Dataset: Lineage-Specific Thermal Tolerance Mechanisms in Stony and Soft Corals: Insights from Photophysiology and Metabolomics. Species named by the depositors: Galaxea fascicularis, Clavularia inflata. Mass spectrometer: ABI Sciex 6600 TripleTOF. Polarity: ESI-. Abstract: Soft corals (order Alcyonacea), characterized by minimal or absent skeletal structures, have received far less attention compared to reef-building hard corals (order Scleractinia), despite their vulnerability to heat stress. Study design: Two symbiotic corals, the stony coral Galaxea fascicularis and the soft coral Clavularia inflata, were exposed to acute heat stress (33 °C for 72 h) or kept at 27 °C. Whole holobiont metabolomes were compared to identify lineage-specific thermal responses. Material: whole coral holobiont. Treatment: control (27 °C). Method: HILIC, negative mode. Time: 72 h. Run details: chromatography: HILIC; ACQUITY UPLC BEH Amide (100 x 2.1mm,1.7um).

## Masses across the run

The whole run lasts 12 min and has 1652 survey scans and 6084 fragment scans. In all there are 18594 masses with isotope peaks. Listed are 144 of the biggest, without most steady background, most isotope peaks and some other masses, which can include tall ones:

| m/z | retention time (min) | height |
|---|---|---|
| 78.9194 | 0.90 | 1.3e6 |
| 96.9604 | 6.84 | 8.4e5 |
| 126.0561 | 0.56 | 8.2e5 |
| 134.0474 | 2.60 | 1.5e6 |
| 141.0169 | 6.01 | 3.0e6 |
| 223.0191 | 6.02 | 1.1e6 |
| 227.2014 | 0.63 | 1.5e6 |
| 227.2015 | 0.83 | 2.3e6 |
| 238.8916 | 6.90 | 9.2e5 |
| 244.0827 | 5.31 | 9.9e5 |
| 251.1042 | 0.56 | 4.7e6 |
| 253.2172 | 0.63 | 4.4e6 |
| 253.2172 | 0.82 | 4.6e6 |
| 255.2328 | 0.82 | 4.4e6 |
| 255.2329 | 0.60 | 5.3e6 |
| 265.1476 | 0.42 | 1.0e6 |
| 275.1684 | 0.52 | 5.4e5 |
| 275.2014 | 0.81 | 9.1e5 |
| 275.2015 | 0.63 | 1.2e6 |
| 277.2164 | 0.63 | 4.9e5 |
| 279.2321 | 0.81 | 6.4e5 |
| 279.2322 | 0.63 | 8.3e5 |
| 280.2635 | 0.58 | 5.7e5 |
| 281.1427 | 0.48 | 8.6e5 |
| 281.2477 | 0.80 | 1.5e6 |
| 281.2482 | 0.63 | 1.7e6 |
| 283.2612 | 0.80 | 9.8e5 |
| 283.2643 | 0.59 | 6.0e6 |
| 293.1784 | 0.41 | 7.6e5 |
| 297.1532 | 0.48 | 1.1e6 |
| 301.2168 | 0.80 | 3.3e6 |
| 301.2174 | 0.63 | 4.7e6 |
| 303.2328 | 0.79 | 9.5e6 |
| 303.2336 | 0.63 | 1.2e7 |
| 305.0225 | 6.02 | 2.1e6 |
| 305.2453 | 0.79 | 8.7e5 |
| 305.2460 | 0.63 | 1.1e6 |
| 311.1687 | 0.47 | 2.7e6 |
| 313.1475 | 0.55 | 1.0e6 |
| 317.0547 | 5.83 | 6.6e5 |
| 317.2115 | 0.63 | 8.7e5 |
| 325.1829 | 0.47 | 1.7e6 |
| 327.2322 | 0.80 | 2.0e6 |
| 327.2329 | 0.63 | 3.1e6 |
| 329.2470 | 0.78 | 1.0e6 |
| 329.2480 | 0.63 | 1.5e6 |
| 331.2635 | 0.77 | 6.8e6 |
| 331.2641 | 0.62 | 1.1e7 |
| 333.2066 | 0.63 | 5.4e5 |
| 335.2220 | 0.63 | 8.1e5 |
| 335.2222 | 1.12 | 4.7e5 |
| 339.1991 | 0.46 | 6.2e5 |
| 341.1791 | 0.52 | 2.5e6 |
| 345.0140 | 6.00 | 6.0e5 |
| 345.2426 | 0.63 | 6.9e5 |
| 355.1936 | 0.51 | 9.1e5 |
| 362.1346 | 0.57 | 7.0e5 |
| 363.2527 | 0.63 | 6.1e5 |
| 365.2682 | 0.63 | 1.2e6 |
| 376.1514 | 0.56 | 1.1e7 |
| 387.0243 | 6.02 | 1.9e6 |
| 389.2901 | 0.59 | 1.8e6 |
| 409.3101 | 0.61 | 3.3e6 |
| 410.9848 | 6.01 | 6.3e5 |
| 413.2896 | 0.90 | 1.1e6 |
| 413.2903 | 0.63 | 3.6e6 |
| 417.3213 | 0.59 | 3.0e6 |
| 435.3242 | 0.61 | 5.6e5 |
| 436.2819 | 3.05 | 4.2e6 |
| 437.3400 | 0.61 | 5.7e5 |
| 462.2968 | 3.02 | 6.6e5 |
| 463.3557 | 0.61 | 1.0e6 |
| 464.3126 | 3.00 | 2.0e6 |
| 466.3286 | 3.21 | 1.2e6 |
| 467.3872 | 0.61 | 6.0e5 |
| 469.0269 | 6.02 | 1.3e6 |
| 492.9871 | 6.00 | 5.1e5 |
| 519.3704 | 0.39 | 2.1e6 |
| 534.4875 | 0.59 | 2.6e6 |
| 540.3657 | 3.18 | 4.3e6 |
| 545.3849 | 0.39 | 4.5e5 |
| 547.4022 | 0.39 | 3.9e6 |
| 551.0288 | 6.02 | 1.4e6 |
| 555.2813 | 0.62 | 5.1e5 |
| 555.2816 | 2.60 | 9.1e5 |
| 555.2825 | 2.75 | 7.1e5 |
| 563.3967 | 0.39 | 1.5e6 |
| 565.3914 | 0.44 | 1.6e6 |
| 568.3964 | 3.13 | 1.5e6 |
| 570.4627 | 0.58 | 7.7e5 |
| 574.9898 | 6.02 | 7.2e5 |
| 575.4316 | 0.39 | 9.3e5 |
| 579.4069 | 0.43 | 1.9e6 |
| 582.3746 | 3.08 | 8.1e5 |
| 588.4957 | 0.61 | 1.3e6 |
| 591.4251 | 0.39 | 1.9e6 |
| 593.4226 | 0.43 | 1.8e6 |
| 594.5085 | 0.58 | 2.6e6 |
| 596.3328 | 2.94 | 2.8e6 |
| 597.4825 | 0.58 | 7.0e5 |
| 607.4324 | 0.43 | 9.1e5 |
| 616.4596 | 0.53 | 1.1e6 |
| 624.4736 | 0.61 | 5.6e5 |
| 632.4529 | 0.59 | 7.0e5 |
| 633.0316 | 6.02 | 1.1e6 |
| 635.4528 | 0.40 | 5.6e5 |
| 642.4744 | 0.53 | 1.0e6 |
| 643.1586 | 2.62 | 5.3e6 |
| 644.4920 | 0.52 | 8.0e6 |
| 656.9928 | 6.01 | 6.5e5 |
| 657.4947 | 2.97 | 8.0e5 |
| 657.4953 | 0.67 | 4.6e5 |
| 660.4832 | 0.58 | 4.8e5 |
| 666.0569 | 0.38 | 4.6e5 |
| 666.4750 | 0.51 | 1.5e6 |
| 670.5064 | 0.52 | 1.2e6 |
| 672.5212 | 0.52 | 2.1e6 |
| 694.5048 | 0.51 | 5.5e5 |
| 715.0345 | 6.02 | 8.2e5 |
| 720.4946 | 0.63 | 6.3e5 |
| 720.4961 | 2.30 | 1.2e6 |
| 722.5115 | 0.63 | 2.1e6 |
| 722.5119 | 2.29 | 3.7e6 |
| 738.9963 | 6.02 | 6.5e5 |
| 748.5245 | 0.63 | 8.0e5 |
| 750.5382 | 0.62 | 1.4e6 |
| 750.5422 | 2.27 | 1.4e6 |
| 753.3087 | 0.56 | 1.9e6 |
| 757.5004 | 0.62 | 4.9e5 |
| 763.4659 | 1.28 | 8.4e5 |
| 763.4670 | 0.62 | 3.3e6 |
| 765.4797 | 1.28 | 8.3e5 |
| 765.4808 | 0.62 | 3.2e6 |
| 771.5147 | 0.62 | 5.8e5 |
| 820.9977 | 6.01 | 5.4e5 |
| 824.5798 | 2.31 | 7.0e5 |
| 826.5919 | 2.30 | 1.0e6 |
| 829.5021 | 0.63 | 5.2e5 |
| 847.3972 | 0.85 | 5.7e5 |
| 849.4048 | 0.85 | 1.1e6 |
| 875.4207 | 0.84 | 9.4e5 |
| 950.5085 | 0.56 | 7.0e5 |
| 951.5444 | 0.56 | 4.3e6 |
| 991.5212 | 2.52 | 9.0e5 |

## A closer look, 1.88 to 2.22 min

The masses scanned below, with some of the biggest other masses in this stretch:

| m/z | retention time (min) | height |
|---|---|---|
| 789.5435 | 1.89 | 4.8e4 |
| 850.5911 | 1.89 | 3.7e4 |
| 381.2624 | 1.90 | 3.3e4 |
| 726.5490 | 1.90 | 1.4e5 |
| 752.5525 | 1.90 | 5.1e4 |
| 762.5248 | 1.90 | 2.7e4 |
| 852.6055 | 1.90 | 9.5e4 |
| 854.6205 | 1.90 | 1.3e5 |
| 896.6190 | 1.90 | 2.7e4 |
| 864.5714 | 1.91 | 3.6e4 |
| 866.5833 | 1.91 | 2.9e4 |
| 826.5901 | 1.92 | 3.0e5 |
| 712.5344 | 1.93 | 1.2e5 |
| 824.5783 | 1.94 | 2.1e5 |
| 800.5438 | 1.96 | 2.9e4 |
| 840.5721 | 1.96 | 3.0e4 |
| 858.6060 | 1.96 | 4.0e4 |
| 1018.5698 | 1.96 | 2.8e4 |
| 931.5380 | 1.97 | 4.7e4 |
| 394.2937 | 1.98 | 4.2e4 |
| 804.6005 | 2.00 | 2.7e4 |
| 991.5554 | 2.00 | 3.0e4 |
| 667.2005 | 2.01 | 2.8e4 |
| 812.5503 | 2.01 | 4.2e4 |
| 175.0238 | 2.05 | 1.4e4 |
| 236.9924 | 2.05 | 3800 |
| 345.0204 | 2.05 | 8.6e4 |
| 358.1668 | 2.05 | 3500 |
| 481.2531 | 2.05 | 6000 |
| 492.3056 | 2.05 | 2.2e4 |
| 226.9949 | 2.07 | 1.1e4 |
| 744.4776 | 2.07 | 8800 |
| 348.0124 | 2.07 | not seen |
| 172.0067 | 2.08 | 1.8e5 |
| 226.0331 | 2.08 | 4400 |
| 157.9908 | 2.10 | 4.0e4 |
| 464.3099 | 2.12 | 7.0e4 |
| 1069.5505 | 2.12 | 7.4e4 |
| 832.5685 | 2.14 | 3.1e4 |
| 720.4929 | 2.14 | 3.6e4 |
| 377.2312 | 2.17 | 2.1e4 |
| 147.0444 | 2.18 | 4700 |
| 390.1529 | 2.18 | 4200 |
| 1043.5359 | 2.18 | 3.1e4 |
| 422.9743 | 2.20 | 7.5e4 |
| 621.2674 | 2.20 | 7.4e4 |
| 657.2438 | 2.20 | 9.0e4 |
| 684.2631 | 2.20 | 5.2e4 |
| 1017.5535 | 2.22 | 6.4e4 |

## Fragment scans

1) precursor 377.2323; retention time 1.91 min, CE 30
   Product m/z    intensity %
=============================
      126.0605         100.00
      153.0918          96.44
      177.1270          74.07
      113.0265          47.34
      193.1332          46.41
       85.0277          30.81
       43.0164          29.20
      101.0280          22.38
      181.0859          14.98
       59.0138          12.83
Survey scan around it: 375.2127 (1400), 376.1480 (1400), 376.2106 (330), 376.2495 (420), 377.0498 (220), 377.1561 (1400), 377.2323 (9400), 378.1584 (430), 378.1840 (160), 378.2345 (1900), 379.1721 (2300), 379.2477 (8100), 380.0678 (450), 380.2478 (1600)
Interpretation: Tentative composition C22H33O5-. Some main peaks are unassigned, so the spectrum may be mixed.

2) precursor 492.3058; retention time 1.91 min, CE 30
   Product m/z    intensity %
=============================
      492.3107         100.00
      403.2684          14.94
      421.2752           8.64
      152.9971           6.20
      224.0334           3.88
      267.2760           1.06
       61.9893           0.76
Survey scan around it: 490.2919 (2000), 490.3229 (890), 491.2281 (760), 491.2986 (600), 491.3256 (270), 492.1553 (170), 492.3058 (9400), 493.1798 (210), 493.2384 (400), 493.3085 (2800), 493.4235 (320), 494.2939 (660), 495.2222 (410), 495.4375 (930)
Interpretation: Tentative composition C24H47NO7P-. A better scan would help confirm this.

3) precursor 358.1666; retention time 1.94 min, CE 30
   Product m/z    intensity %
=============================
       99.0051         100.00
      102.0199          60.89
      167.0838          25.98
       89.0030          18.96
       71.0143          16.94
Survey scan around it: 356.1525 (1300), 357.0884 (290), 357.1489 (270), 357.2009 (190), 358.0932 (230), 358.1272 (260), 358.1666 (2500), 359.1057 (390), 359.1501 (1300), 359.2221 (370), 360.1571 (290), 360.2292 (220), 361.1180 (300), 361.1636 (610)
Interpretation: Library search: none. No confident formula. Low-mass fragments fit 102.0199 C3H4NO3-, 71.0143 C3H3O2-.

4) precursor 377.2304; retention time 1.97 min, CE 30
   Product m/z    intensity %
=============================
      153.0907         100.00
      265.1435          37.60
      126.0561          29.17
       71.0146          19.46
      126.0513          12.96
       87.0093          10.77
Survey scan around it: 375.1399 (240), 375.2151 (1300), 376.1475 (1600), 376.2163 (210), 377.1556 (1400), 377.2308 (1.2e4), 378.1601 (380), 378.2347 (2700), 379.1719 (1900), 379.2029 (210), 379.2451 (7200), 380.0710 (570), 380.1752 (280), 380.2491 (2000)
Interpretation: Tentative composition C22H33O5-. A better scan would help confirm this.

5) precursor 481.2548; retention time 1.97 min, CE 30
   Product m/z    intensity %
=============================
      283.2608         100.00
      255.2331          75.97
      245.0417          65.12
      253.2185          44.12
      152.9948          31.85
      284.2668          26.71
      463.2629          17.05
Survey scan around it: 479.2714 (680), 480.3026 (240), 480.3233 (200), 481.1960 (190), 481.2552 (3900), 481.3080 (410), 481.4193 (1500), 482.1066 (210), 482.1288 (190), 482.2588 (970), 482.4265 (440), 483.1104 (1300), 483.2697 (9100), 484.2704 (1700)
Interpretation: Level 3: LPG 16:1 | C22H43O9P | [M-H]-.
Assigned peaks:
152.9948 C3H6O5P-
245.0417 C6H14O8P-
253.2185 C16H29O2-
255.2331 C16H31O2-

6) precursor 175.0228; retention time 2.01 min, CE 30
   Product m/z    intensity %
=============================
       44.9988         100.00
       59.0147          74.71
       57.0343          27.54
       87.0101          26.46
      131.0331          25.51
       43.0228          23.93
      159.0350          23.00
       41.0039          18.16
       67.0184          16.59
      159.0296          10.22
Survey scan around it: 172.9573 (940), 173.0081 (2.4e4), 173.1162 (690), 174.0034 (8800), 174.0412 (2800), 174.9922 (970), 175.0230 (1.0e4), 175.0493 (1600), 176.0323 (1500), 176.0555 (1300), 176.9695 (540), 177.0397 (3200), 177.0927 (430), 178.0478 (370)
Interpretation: The ion is C6H7O6-. (p = 0.93).
Assigned peaks:
41.0039 C2HO-
44.9988 CHO2-
57.0343 C3H5O-
59.0147 C2H3O2-
67.0184 C4H3O-

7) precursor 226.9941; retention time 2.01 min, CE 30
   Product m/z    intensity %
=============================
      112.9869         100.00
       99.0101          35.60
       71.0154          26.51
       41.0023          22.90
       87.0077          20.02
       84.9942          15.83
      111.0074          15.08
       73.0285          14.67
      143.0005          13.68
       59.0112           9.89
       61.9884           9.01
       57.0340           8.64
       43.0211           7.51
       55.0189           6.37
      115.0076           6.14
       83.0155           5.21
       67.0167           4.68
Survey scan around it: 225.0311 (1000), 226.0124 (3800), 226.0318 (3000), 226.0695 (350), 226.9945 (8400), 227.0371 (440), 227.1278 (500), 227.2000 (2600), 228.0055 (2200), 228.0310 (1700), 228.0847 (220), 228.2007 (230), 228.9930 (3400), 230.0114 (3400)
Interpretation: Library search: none. No confident formula. Low-mass fragments fit 87.0077 C3H3O3-, 73.0285 C3H5O2-, 57.0340 C3H5O-, 41.0023 C2HO-.

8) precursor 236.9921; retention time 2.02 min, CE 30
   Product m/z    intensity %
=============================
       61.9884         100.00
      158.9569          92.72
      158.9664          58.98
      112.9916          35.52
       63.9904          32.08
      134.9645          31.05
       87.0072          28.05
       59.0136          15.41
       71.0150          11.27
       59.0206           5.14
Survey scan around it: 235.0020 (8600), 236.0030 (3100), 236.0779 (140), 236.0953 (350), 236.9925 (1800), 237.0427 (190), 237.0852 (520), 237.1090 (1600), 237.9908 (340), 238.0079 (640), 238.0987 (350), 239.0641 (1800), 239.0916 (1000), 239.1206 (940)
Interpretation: Reads as inorganic or metal-containing ion. A better scan would help confirm this. (p = 0.77) The spectrum may be mixed.

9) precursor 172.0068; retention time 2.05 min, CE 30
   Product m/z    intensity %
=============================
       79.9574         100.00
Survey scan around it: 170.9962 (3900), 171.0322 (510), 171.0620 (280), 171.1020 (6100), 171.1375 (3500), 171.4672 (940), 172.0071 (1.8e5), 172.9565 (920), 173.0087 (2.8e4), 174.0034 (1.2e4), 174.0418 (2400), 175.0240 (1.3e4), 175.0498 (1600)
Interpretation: C6H6NO3S-; most likely C6H7NO3S as [M-H]-. No structure assigned. (p = 0.98).
Ranked candidates for C6H7NO3S [M-H]-:
0.31 Metanilic acid, Nc1cccc(S(=O)(=O)O)c1
0.17 Sulfanilic acid, Nc1ccc(S(=O)(=O)O)cc1
0.11 Aniline-2-sulfonic acid, Nc1ccccc1S(=O)(=O)O
0.03 7-azabicyclo[2.2.1]hepta-2,5-diene-2-sulfonic acid, O=S(=O)(O)C1=CC2C=CC1N2
0.38 other

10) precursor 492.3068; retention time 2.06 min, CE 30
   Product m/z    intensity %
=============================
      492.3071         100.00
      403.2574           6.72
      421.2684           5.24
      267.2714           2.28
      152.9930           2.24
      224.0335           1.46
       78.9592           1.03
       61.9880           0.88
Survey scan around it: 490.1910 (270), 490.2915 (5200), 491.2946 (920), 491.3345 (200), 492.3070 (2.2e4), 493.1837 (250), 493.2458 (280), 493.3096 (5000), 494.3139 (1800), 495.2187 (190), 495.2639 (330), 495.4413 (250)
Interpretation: Tentative composition C24H47NO7P-.

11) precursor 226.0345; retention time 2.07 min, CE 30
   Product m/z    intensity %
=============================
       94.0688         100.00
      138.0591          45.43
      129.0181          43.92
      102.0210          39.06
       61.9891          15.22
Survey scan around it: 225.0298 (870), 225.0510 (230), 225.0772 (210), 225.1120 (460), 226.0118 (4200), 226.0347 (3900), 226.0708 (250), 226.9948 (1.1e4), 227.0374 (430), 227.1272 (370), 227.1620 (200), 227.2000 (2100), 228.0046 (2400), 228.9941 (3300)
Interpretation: Tentative composition C9H8NO6-. Some main peaks are unassigned, so the spectrum may be mixed. The spectrum may be mixed.

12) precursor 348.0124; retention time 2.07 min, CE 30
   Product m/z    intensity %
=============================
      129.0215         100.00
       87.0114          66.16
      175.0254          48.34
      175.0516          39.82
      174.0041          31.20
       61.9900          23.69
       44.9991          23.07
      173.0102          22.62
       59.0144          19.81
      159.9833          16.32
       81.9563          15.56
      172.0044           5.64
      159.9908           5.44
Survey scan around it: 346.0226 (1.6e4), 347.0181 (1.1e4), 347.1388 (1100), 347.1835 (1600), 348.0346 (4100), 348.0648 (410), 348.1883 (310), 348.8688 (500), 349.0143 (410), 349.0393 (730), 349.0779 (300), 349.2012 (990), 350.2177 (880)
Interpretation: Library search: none. Tentative formulas, best first: C14H10N3O4S2-, score 0.12. Low-mass fragments fit 59.0144 C2H3O2-.

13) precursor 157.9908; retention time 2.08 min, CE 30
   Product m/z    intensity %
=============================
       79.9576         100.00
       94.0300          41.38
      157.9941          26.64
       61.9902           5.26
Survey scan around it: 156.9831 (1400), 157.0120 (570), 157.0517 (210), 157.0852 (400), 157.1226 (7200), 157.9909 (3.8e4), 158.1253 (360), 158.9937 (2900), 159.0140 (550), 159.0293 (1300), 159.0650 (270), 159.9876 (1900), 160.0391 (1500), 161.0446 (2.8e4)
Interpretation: C5H4NO3S-; most likely C5H5NO3S as [M-H]-. No structure assigned. (p = 0.99).
Assigned peaks:
94.0300 C5H4NO- (loss of O2S)
Ranked candidates for C5H5NO3S [M-H]-:
0.21 pyridine-3-sulfonic acid, O=S(=O)(O)c1cccnc1
0.06 pyridine-2-sulfonic acid, O=S(=O)(O)c1ccccn1
0.05 pyridine-4-sulfonic acid, O=S(=O)(O)c1ccncc1
0.68 other

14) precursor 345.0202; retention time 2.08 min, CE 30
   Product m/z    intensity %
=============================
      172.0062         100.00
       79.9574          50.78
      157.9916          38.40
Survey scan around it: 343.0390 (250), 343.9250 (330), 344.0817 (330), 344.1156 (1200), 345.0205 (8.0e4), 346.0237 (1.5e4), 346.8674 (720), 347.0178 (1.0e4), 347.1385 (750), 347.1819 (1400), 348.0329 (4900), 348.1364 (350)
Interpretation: Appears at about the same time as scan 9, and the two masses fit one molecule, C6H7NO3S, as [M-H]- there and [2M-H]- here. Going by this scan only: The ion at 172.0062 would be the monomer if this is a proton-bound dimer. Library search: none. Tentative formulas, best first: C12H13N2O6S2-, score 0.28; C14H10N4O3PS-, score 0.09.

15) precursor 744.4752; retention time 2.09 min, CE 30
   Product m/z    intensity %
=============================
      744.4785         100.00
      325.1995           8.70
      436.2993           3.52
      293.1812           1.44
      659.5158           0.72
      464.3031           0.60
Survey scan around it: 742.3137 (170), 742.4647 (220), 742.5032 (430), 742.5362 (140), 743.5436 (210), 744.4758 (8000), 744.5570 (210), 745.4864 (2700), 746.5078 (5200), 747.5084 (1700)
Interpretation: C39H71NO10P-; most likely C39H72NO10P as [M-H]-. No structure assigned. A better scan would help confirm this. (p = 0.87).
Assigned peaks:
325.1995 C18H29O5-
436.2993 C25H43NO3P-
464.3031 C26H42NO6-
744.4785 C39H71NO10P- (precursor)
Ranked candidates for C39H72NO10P [M-H]-:
0.33 CCCCCCCCCCCCCCC=COCC(COP(=O)(O)OCCN)OC(=O)CC=CCC1C(O)CC(O)C1C=CC(O)CCCCC
0.30 CCCCCCCCCCCCCCC=COC(COC(=O)CC=CCC1C(O)CC(O)C1C=CC(O)CCCCC)COP(=O)(O)OCCN
0.37 other

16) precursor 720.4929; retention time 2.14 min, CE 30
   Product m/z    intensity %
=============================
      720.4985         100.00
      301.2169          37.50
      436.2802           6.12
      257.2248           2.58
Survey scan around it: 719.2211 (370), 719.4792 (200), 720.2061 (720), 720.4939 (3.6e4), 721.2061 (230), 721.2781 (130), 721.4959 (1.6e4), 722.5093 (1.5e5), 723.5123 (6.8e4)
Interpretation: Tentatively the lipid PE O-36:6 (C41H72NO7P, [M-H]-). (p = 0.51).
Assigned peaks:
301.2169 C20H29O2-
436.2802 C21H43NO6P-
720.4985 C41H71NO7P- (precursor)

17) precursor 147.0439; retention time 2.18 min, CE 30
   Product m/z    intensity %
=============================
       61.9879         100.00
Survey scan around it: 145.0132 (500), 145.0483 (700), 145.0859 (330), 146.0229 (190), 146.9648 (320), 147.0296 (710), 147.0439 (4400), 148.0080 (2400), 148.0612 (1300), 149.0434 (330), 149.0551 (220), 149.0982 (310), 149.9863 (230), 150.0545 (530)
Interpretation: Tentative composition C9H7O2-. A better scan would help confirm this. Some main peaks are unassigned, so the spectrum may be mixed.

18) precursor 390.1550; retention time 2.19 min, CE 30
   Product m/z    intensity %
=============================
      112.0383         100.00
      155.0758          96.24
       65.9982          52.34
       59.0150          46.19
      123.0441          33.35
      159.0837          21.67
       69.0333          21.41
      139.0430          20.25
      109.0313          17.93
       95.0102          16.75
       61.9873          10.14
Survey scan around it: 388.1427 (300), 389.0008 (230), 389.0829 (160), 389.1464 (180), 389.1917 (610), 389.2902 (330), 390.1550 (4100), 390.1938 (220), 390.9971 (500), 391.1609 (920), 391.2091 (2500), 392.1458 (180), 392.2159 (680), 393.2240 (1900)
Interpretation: Tentative composition C20H24NO7-.

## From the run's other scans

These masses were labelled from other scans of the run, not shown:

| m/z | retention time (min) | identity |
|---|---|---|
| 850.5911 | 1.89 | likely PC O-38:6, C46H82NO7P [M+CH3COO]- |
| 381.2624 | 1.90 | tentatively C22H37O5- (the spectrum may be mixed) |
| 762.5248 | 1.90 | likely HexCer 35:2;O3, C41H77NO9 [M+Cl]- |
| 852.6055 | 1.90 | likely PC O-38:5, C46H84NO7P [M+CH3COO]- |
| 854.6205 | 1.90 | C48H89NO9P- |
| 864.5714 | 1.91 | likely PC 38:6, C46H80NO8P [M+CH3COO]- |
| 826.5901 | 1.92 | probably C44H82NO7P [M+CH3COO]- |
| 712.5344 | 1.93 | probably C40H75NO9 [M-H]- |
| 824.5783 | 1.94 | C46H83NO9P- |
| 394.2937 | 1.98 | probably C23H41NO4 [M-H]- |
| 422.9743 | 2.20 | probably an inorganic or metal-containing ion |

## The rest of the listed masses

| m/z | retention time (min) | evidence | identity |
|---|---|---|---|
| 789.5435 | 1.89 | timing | probably [M+NO3]- of the molecule that gives 762.5248 (likely HexCer 35:2;O3) |
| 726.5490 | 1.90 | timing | probably [M-H]- of the molecule that gives 762.5248 (likely HexCer 35:2;O3) |
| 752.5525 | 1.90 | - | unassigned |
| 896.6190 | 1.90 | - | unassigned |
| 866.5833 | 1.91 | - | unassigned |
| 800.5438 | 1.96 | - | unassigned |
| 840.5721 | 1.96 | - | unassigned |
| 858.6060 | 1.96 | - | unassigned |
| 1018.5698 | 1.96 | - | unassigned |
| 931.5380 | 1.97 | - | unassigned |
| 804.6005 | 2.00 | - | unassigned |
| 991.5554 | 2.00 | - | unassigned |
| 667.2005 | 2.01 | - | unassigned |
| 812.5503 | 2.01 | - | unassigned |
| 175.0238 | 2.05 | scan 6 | C6H7O6- |
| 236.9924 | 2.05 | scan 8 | probably an inorganic or metal-containing ion |
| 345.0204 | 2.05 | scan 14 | unassigned |
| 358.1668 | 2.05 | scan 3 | unassigned |
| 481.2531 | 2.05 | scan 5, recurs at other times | LPG 16:1, C22H43O9P [M-H]- (perhaps background, or a peak's tail) |
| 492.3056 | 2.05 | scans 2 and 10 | tentatively C24H47NO7P- |
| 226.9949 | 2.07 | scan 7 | unassigned |
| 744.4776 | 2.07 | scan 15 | probably C39H72NO10P [M-H]- |
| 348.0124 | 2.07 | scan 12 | unassigned |
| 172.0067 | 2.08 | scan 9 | probably C6H7NO3S [M-H]- |
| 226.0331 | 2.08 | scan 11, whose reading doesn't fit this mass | unassigned |
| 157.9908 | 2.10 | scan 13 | probably C5H5NO3S [M-H]- |
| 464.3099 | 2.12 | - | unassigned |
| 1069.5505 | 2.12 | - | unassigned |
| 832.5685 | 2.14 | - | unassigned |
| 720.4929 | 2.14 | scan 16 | tentatively PE O-36:6, C41H72NO7P [M-H]- |
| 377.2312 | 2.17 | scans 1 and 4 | tentatively C22H33O5- (the spectrum may be mixed) |
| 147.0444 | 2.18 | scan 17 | tentatively C9H7O2- (the spectrum may be mixed) |
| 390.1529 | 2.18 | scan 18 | tentatively C20H24NO7- |
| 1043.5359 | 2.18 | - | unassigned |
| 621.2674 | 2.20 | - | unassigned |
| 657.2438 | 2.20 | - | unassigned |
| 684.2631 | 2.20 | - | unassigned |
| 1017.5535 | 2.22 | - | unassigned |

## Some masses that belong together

- At 1.90 min, 3 masses probably come from one molecule, likely HexCer 35:2;O3 (C41H77NO9): 762.5248 [M+Cl]-, 726.5490 [M-H]- and 789.5435 [M+NO3]-.